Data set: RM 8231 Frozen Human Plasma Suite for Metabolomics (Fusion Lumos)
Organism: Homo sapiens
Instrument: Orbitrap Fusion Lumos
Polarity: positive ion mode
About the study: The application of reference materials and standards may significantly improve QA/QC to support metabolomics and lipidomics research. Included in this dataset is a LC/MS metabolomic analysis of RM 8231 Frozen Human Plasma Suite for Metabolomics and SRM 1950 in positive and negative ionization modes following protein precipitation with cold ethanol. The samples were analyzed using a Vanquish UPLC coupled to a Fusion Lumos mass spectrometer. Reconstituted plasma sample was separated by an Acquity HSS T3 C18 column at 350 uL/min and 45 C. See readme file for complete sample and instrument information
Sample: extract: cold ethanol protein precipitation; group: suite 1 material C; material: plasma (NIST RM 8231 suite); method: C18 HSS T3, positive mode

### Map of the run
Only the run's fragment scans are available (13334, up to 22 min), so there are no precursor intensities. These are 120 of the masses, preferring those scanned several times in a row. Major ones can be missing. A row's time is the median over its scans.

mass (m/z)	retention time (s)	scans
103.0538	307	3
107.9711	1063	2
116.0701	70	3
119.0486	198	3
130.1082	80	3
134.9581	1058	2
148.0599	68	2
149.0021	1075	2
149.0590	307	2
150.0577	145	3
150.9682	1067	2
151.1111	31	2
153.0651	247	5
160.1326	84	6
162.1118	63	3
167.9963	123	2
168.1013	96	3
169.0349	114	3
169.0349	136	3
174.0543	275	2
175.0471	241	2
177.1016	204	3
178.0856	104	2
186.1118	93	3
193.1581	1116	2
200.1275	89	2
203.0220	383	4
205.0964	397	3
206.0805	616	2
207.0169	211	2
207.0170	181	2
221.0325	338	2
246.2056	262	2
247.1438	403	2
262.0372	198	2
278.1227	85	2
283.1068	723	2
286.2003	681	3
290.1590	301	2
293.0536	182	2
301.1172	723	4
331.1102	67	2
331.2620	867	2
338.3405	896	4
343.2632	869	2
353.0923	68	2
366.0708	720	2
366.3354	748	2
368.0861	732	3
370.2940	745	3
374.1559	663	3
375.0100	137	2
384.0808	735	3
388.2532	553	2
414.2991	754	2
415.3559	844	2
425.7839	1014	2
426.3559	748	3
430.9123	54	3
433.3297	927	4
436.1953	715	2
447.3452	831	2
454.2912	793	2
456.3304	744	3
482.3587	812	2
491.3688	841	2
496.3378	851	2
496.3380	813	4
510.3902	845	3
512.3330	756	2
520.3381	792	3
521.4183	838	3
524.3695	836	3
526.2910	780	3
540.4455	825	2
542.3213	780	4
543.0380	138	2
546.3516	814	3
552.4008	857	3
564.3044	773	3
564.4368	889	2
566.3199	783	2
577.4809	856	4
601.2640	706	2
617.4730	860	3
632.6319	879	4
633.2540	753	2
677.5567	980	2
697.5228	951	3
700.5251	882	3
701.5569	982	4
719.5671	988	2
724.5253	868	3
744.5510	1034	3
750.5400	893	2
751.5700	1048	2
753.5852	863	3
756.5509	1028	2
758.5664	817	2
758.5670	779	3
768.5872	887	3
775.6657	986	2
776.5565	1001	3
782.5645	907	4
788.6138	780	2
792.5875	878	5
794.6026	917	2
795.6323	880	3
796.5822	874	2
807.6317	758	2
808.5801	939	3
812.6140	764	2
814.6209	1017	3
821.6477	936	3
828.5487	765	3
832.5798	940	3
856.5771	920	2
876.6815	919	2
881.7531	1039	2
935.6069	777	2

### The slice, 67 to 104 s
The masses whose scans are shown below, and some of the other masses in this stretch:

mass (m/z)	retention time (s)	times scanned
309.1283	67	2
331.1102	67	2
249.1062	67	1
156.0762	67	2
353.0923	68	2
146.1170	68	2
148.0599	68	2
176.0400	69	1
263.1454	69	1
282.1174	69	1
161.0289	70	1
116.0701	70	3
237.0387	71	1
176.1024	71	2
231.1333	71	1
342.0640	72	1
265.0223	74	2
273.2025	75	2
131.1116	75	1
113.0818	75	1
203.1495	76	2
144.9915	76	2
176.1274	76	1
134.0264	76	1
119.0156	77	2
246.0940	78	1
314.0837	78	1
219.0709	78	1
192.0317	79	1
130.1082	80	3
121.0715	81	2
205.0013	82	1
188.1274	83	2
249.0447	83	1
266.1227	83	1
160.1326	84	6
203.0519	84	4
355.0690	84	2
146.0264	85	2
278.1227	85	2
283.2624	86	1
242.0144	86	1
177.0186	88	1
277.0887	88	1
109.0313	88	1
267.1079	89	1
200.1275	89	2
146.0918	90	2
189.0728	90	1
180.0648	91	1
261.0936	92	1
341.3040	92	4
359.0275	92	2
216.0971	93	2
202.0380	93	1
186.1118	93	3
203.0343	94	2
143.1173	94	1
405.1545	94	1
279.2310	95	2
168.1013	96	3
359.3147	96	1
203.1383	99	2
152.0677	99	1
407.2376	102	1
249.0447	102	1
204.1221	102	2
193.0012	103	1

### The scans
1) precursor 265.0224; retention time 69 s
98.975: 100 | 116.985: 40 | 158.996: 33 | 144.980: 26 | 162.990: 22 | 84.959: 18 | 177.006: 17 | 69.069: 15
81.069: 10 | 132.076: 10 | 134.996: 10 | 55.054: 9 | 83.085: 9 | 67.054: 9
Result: Probably not a sample metabolite as such: calcium adduct ion, CaC7H13O8+. A better scan would help confirm this.

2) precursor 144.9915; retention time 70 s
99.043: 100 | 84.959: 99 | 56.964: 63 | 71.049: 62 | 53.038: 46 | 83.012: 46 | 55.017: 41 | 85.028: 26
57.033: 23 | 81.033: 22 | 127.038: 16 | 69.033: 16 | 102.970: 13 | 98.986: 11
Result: Mass differences fit CH2O2 to 98.986. By mass alone: 83.012 C4H3O2+.

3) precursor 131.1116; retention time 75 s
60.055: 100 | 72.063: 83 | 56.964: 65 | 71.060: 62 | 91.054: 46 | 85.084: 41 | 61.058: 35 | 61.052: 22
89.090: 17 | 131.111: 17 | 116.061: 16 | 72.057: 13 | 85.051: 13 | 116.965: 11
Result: Composition C4H12N5+; not identified further. What was isolated is the M+1 isotope of that ion.

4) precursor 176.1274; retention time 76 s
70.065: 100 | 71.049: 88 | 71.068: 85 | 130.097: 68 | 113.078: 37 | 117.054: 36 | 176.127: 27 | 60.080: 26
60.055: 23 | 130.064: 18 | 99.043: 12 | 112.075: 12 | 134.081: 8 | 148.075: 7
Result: Composition C8H18NO3+; not identified further.
Peak formulas, by exact mass:
60.080 C3H10N+ loss of C5H8O3
70.065 C4H8N+ loss of C4H10O3
71.049 C4H7O+ loss of C4H11NO2
99.043 C5H7O2+
112.075 C6H10NO+
117.054 C5H9O3+ loss of C3H9N
134.081 C5H12NO3+ loss of C3H6
176.127 precursor

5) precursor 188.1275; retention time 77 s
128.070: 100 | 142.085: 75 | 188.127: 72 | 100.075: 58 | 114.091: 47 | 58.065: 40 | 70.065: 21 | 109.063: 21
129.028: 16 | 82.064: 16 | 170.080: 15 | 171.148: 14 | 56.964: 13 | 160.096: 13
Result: Composition C9H18NO3+; not identified further.
Peak formulas, by exact mass:
58.065 C3H8N+ loss of C6H10O3
70.065 C4H8N+ loss of C5H10O3
82.064 C5H8N+ loss of C4H10O3
100.075 C5H10NO+ loss of C4H8O2
114.091 C6H12NO+ loss of C3H6O2
128.070 C6H10NO2+ loss of C3H8O
142.085 C7H12NO2+ loss of C2H6O
160.096 C7H14NO3+ loss of C2H4
188.127 precursor

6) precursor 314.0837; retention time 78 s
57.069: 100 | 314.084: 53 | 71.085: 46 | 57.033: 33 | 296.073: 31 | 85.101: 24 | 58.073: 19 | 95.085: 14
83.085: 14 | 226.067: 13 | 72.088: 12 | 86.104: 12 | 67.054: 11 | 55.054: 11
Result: Tentative composition C11H17NNaO8+. Another ion of the same compound would help confirm this.
Peak formulas, by exact mass:
55.054 C4H7+
57.033 C3H5O+
57.069 C4H9+
67.054 C5H7+
71.085 C5H11+
83.085 C6H11+
85.101 C6H13+
95.085 C7H11+
226.067 C8H13NNaO5+ loss of C3H4O3
296.073 C11H15NNaO7+ loss of H2O
314.084 precursor

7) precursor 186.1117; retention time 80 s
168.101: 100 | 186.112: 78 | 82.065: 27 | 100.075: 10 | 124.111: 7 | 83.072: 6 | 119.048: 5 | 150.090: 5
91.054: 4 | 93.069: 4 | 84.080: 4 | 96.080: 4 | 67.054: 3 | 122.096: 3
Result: [M+H]+ of C9H15NO3. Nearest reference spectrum Ecgonine, C1(C(=O)O)C(O)CC2CCC1N2C; the fit is partial, so an isomer is as likely. Class: Tropane alkaloids.
Peak formulas, by exact mass:
82.065 C5H8N+ loss of C4H8O3
93.069 C7H9+ loss of C2H7NO3
100.075 C5H10NO+ loss of C4H6O2
124.111 C8H14N+ loss of CH2O3
168.101 C9H14NO2+ loss of H2O
186.112 precursor

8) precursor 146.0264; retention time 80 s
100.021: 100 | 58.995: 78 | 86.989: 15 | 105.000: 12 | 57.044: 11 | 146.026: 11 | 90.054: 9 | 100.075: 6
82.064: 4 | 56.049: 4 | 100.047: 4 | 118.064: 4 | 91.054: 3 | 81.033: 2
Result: Composition C5H8NO2S+; not identified further. Likely class: Carboxylic acids and derivatives. Possibly formed in the source.
Peak formulas, by exact mass:
56.049 C3H6N+ loss of C2H2O2S
58.995 C2H3S+ loss of C3H5NO2
82.064 C5H8N+ loss of O2S
86.989 C3H3OS+ loss of C2H5NO
100.021 C4H6NS+ loss of CH2O2
105.000 C3H5O2S+ loss of C2H3N
146.026 precursor

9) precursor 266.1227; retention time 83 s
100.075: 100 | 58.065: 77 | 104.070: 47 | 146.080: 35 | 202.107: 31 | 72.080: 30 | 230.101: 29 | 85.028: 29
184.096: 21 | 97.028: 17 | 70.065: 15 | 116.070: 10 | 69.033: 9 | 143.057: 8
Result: Composition C10H20NO7+; not identified further.
Peak formulas, by exact mass:
58.065 C3H8N+
69.033 C4H5O+ loss of C6H15NO6
70.065 C4H8N+ loss of C6H12O7
72.080 C4H10N+ loss of C6H10O7
85.028 C4H5O2+ loss of C6H15NO5
97.028 C5H5O2+
100.075 C5H10NO+ loss of C5H10O6
104.070 C4H10NO2+ loss of C6H10O5
116.070 C5H10NO2+ loss of C5H10O5
146.080 C6H12NO3+ loss of C4H8O4
184.096 C9H14NO3+
202.107 C9H16NO4+ loss of CH2O2 + H2O
230.101 C10H16NO5+ loss of 2 H2O

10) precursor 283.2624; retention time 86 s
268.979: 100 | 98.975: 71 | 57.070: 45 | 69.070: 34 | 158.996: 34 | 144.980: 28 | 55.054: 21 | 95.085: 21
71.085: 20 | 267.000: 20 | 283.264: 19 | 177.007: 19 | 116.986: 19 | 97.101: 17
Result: Composition C18H35O2+; not identified further.

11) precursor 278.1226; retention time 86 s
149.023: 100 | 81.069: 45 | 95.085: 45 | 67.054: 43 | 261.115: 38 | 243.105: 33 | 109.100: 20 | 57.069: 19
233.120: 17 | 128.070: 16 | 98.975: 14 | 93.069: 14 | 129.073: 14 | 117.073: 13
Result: Ion C11H20NO7+, likely [M+H]+ of C11H19NO7; structure open. Likely class: Carboxylic acids and derivatives. A better scan would help confirm this.
Peak formulas, by exact mass:
57.069 C4H9+
67.054 C5H7+
81.069 C6H9+ loss of C5H11NO7
93.069 C7H9+ loss of C4H11NO7
95.085 C7H11+ loss of C4H9NO7
109.100 C8H13+ loss of C3H7NO7
128.070 C6H10NO2+ loss of C5H10O5
149.023 C8H5O3+
Ranked candidates for C11H19NO7 [M+H]+:
O=C(O)C1CCCN1CC1(O)OCC(O)C(O)C1O 8%
N-(1-Deoxy-1-fructosyl)proline, O=C(O)C1CCCN1CC1(O)OC(CO)C(O)C1O 7%
O=C(O)C1CCCN1C1C(O)OC(CO)C(O)C1O 3%
O=CC(O)C(O)C(O)C(O)CN1CCCC1C(=O)O (in silico) 3%
something else 79%

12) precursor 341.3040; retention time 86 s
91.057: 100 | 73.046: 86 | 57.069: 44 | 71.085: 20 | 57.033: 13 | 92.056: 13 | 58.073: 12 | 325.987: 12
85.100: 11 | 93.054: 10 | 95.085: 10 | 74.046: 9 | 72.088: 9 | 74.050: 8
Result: Composition C21H41O3+; not identified further. A better scan would help confirm this. Much of the strong signal is not assigned to this ion.

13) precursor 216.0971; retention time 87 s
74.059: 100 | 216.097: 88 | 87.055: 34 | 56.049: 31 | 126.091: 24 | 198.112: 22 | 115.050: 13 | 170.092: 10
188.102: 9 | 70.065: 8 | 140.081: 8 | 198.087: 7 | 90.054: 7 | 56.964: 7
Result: Composition C8H14N3O4+; not identified further.
Peak formulas, by exact mass:
56.049 C3H6N+ loss of C5H8N2O4
70.065 C4H8N+ loss of C4H6N2O4
74.059 C3H8NO+ loss of C5H6N2O3
87.055 C3H7N2O+ loss of C5H7NO3
90.054 C3H8NO2+ loss of C5H6N2O2
115.050 C4H7N2O2+ loss of C4H7NO2
126.091 C7H12NO+ loss of CH2N2O3
140.081 C6H10N3O+ loss of C2H4O3
188.102 C7H14N3O3+ loss of CO
216.097 precursor

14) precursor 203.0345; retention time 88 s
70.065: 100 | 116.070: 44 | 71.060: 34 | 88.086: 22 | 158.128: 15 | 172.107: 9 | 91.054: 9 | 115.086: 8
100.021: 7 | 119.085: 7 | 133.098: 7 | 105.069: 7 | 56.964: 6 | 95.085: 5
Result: By mass alone: 105.069 C8H9+, 95.085 C7H11+.

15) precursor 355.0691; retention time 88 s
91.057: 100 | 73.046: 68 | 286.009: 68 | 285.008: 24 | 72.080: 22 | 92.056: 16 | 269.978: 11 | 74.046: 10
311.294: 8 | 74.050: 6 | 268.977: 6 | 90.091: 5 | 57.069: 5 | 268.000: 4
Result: Reads as siloxane background ion. A better scan would help confirm this.

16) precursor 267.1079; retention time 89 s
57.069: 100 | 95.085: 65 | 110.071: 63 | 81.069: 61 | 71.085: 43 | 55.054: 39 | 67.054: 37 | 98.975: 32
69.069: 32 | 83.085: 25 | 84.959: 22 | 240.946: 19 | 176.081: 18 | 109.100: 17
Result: Ion C11H15N4O4+, likely [M+H]+ of C11H14N4O4; structure open. Likely class: Carboxylic acids and derivatives.
Peak formulas, by exact mass:
55.054 C4H7+
57.069 C4H9+
67.054 C5H7+
69.069 C5H9+ loss of C6H6N4O4
71.085 C5H11+ loss of C6H4N4O4
81.069 C6H9+ loss of C5H6N4O4
83.085 C6H11+ loss of C5H4N4O4
95.085 C7H11+ loss of C4H4N4O4
109.100 C8H13+ loss of C3H2N4O4
110.071 C5H8N3+ loss of C6H7NO4
176.081 C9H10N3O+ loss of C2H5NO3
Ranked candidates for C11H14N4O4 [M+H]+:
O=C1CCC(C(=O)NC(Cc2cnc[nH]2)C(=O)O)N1 10%
something else 90%

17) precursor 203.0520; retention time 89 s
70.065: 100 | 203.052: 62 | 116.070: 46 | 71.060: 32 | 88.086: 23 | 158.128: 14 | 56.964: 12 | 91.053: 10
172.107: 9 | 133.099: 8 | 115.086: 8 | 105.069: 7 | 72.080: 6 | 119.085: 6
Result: By mass alone: 105.069 C8H9+, 91.053 C7H7+, 71.060 C3H7N2+.

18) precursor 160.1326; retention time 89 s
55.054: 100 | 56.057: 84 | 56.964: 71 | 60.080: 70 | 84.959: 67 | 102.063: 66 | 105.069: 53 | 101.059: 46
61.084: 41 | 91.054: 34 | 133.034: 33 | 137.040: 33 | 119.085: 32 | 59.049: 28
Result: Composition C8H18NO2+; not identified further. Much of the strong signal is not assigned to this ion.

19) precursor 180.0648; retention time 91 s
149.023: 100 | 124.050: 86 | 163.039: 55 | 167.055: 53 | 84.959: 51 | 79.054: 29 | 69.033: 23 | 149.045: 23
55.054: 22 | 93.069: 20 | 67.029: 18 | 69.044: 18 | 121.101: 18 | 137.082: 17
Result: Ion C9H10NO3+, likely [M+H]+ of C9H9NO3; structure open.
Peak formulas, by exact mass:
55.054 C4H7+ loss of C5H3NO3
69.033 C4H5O+ loss of C5H5NO2
79.054 C6H7+ loss of C3H3NO3
93.069 C7H9+ loss of C2HNO3
124.050 C7H8O2+•
149.023 C8H5O3+ loss of CH5N
163.039 C9H7O3+ loss of NH3

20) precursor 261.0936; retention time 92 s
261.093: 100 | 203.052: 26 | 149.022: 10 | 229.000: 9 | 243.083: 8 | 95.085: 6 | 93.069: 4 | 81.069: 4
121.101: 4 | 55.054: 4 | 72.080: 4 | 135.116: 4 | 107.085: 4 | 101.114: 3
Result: Ion C9H18NaO7+, likely [M+Na]+ of C9H18O7; structure open. Likely class: Fatty Acyls.
Peak formulas, by exact mass:
55.054 C4H7+
81.069 C6H9+
93.069 C7H9+
95.085 C7H11+
107.085 C8H11+
203.052 C6H12NaO6+ loss of C3H6O
243.083 C9H16NaO6+ loss of H2O
261.093 precursor
Ranked candidates for C9H18O7 [M+Na]+:
4,5,6,7,8,9-hexahydroxynonan-2-one, CC(=O)CC(O)C(O)C(O)C(O)C(O)CO 17%
something else 83%

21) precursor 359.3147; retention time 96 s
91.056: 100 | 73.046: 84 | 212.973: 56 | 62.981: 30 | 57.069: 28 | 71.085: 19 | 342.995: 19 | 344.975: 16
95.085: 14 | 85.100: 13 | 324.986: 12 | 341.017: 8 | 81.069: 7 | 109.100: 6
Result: Composition C21H43O4+; not identified further. Much of the strong signal is not assigned to this ion.

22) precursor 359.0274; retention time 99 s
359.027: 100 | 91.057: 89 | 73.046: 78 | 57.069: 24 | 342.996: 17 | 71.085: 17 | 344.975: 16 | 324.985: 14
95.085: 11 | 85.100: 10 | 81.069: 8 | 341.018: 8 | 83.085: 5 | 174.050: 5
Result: By mass alone: 95.085 C7H11+, 85.100 C6H13+, 83.085 C6H11+, 81.069 C6H9+, 71.085 C5H11+, 57.069 C4H9+.

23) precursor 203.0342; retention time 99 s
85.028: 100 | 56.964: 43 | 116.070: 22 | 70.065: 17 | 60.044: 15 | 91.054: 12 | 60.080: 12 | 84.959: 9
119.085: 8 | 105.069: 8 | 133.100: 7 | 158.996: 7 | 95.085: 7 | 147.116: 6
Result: By mass alone: 70.065 C4H8N+, 60.044 C2H6NO+. Often a marker: 70.065 (proline immonium); isomers are possible.

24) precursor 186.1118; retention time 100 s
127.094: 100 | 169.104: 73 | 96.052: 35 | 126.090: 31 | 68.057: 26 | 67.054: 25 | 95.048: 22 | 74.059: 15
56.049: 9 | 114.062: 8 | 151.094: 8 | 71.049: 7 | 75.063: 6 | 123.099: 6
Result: Composition C9H16NO3+; not identified further. A better scan would help confirm this. Much of the strong signal is not assigned to this ion.

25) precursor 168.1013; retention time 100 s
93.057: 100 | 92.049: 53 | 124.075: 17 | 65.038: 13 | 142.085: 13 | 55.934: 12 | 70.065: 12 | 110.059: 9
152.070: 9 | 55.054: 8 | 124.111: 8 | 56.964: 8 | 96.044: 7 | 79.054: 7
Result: Ion C9H14NO2+, likely [M+H]+ of C9H13NO2; structure open.
Peak formulas, by exact mass:
55.054 C4H7+ loss of C5H7NO2
65.038 C5H5+ loss of C4H9NO2
70.065 C4H8N+ loss of C5H6O2
79.054 C6H7+ loss of C3H7NO2
92.049 C6H6N+ loss of C3H8O2
93.057 C6H7N+•
96.044 C5H6NO+ loss of C4H8O
110.059 C6H8NO+ loss of C3H6O
124.075 C7H10NO+ loss of C2H4O
124.111 C8H14N+ loss of CO2
142.085 C7H12NO2+ loss of C2H2
152.070 C8H10NO2+ loss of CH4

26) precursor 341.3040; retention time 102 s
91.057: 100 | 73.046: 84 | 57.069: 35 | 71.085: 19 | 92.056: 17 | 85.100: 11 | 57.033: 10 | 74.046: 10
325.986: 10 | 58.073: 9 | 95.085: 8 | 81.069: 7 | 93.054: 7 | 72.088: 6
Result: Composition C21H41O3+; not identified further. A better scan would help confirm this. Much of the strong signal is not assigned to this ion.

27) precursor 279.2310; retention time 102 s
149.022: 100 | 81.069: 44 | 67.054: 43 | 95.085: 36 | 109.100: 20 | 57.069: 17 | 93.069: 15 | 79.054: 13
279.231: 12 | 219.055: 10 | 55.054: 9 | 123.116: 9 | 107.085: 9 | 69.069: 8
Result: Composition C18H31O2+; not identified further. Likely class: Fatty Acyls.
Peak formulas, by exact mass:
55.054 C4H7+
57.069 C4H9+
67.054 C5H7+
69.069 C5H9+
79.054 C6H7+
81.069 C6H9+ loss of C12H22O2
93.069 C7H9+ loss of C11H22O2
95.085 C7H11+ loss of C11H20O2
107.085 C8H11+ loss of C10H20O2
109.100 C8H13+ loss of C10H18O2
123.116 C9H15+ loss of C9H16O2
279.231 precursor

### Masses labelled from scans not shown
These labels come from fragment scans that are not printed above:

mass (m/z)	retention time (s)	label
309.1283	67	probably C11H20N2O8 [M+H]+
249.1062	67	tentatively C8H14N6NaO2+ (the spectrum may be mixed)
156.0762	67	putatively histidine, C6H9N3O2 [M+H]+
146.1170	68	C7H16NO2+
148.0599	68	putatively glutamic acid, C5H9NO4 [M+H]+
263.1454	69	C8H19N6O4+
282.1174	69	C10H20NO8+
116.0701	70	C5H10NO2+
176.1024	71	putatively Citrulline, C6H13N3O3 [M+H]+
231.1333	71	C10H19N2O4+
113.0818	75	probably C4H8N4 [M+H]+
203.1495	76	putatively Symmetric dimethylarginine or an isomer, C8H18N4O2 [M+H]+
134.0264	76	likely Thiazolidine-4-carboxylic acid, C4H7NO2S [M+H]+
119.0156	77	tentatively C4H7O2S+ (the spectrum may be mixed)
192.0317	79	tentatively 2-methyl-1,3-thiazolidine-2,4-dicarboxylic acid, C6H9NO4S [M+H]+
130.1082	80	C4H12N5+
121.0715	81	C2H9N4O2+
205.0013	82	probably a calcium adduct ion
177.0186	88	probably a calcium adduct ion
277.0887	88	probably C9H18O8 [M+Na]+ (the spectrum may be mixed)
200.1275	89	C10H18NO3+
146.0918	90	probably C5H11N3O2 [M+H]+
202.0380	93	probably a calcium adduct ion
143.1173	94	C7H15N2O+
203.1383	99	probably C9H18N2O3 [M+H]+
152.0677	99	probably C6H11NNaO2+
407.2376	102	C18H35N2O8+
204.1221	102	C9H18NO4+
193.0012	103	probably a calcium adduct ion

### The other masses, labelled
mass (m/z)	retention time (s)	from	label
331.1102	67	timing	probably [M+Na]+ of the molecule that gives 309.1283 (C11H20N2O8)
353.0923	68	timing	probably [M+2Na-H]+ of the molecule that gives 309.1283 (C11H20N2O8)
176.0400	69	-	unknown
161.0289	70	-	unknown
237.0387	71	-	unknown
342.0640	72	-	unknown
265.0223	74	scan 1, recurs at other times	probably a calcium adduct ion (perhaps background, or a peak's tail)
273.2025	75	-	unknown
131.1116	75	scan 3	perhaps an isotope peak of C4H12N5+
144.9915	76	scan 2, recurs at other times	unknown (perhaps background, or a peak's tail)
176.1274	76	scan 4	C8H18NO3+
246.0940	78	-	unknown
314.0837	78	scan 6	tentatively C11H17NNaO8+
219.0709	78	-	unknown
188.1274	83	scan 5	C9H18NO3+
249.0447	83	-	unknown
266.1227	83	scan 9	C10H20NO7+
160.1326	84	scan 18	probably C8H18NO2+ (the spectrum may be mixed)
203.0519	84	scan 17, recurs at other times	unknown (perhaps background, or a peak's tail)
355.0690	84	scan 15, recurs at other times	probably a siloxane background ion (perhaps background, or a peak's tail)
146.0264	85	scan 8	C5H8NO2S+
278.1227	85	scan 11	probably C11H19NO7 [M+H]+
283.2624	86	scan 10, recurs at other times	probably C18H35O2+ (perhaps background, or a peak's tail)
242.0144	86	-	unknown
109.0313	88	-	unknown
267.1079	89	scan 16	probably C11H14N4O4 [M+H]+
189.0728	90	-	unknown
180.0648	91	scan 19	probably C9H9NO3 [M+H]+
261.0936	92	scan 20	probably C9H18O7 [M+Na]+
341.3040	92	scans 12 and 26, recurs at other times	probably C21H41O3+ (the spectrum may be mixed) (perhaps background, or a peak's tail)
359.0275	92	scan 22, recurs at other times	unknown (perhaps background, or a peak's tail)
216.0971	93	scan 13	C8H14N3O4+
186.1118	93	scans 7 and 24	tentatively Ecgonine or an isomer, C9H15NO3 [M+H]+
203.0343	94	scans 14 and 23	unknown
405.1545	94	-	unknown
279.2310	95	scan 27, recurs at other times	C18H31O2+ (perhaps background, or a peak's tail)
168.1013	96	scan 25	probably C9H13NO2 [M+H]+
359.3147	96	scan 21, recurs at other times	probably C21H43O4+ (the spectrum may be mixed) (perhaps background, or a peak's tail)
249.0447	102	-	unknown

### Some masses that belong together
- At 67 s, 3 masses probably come from one molecule, C11H20N2O8: 309.1283 [M+H]+, 331.1102 [M+Na]+ and 353.0923 [M+2Na-H]+.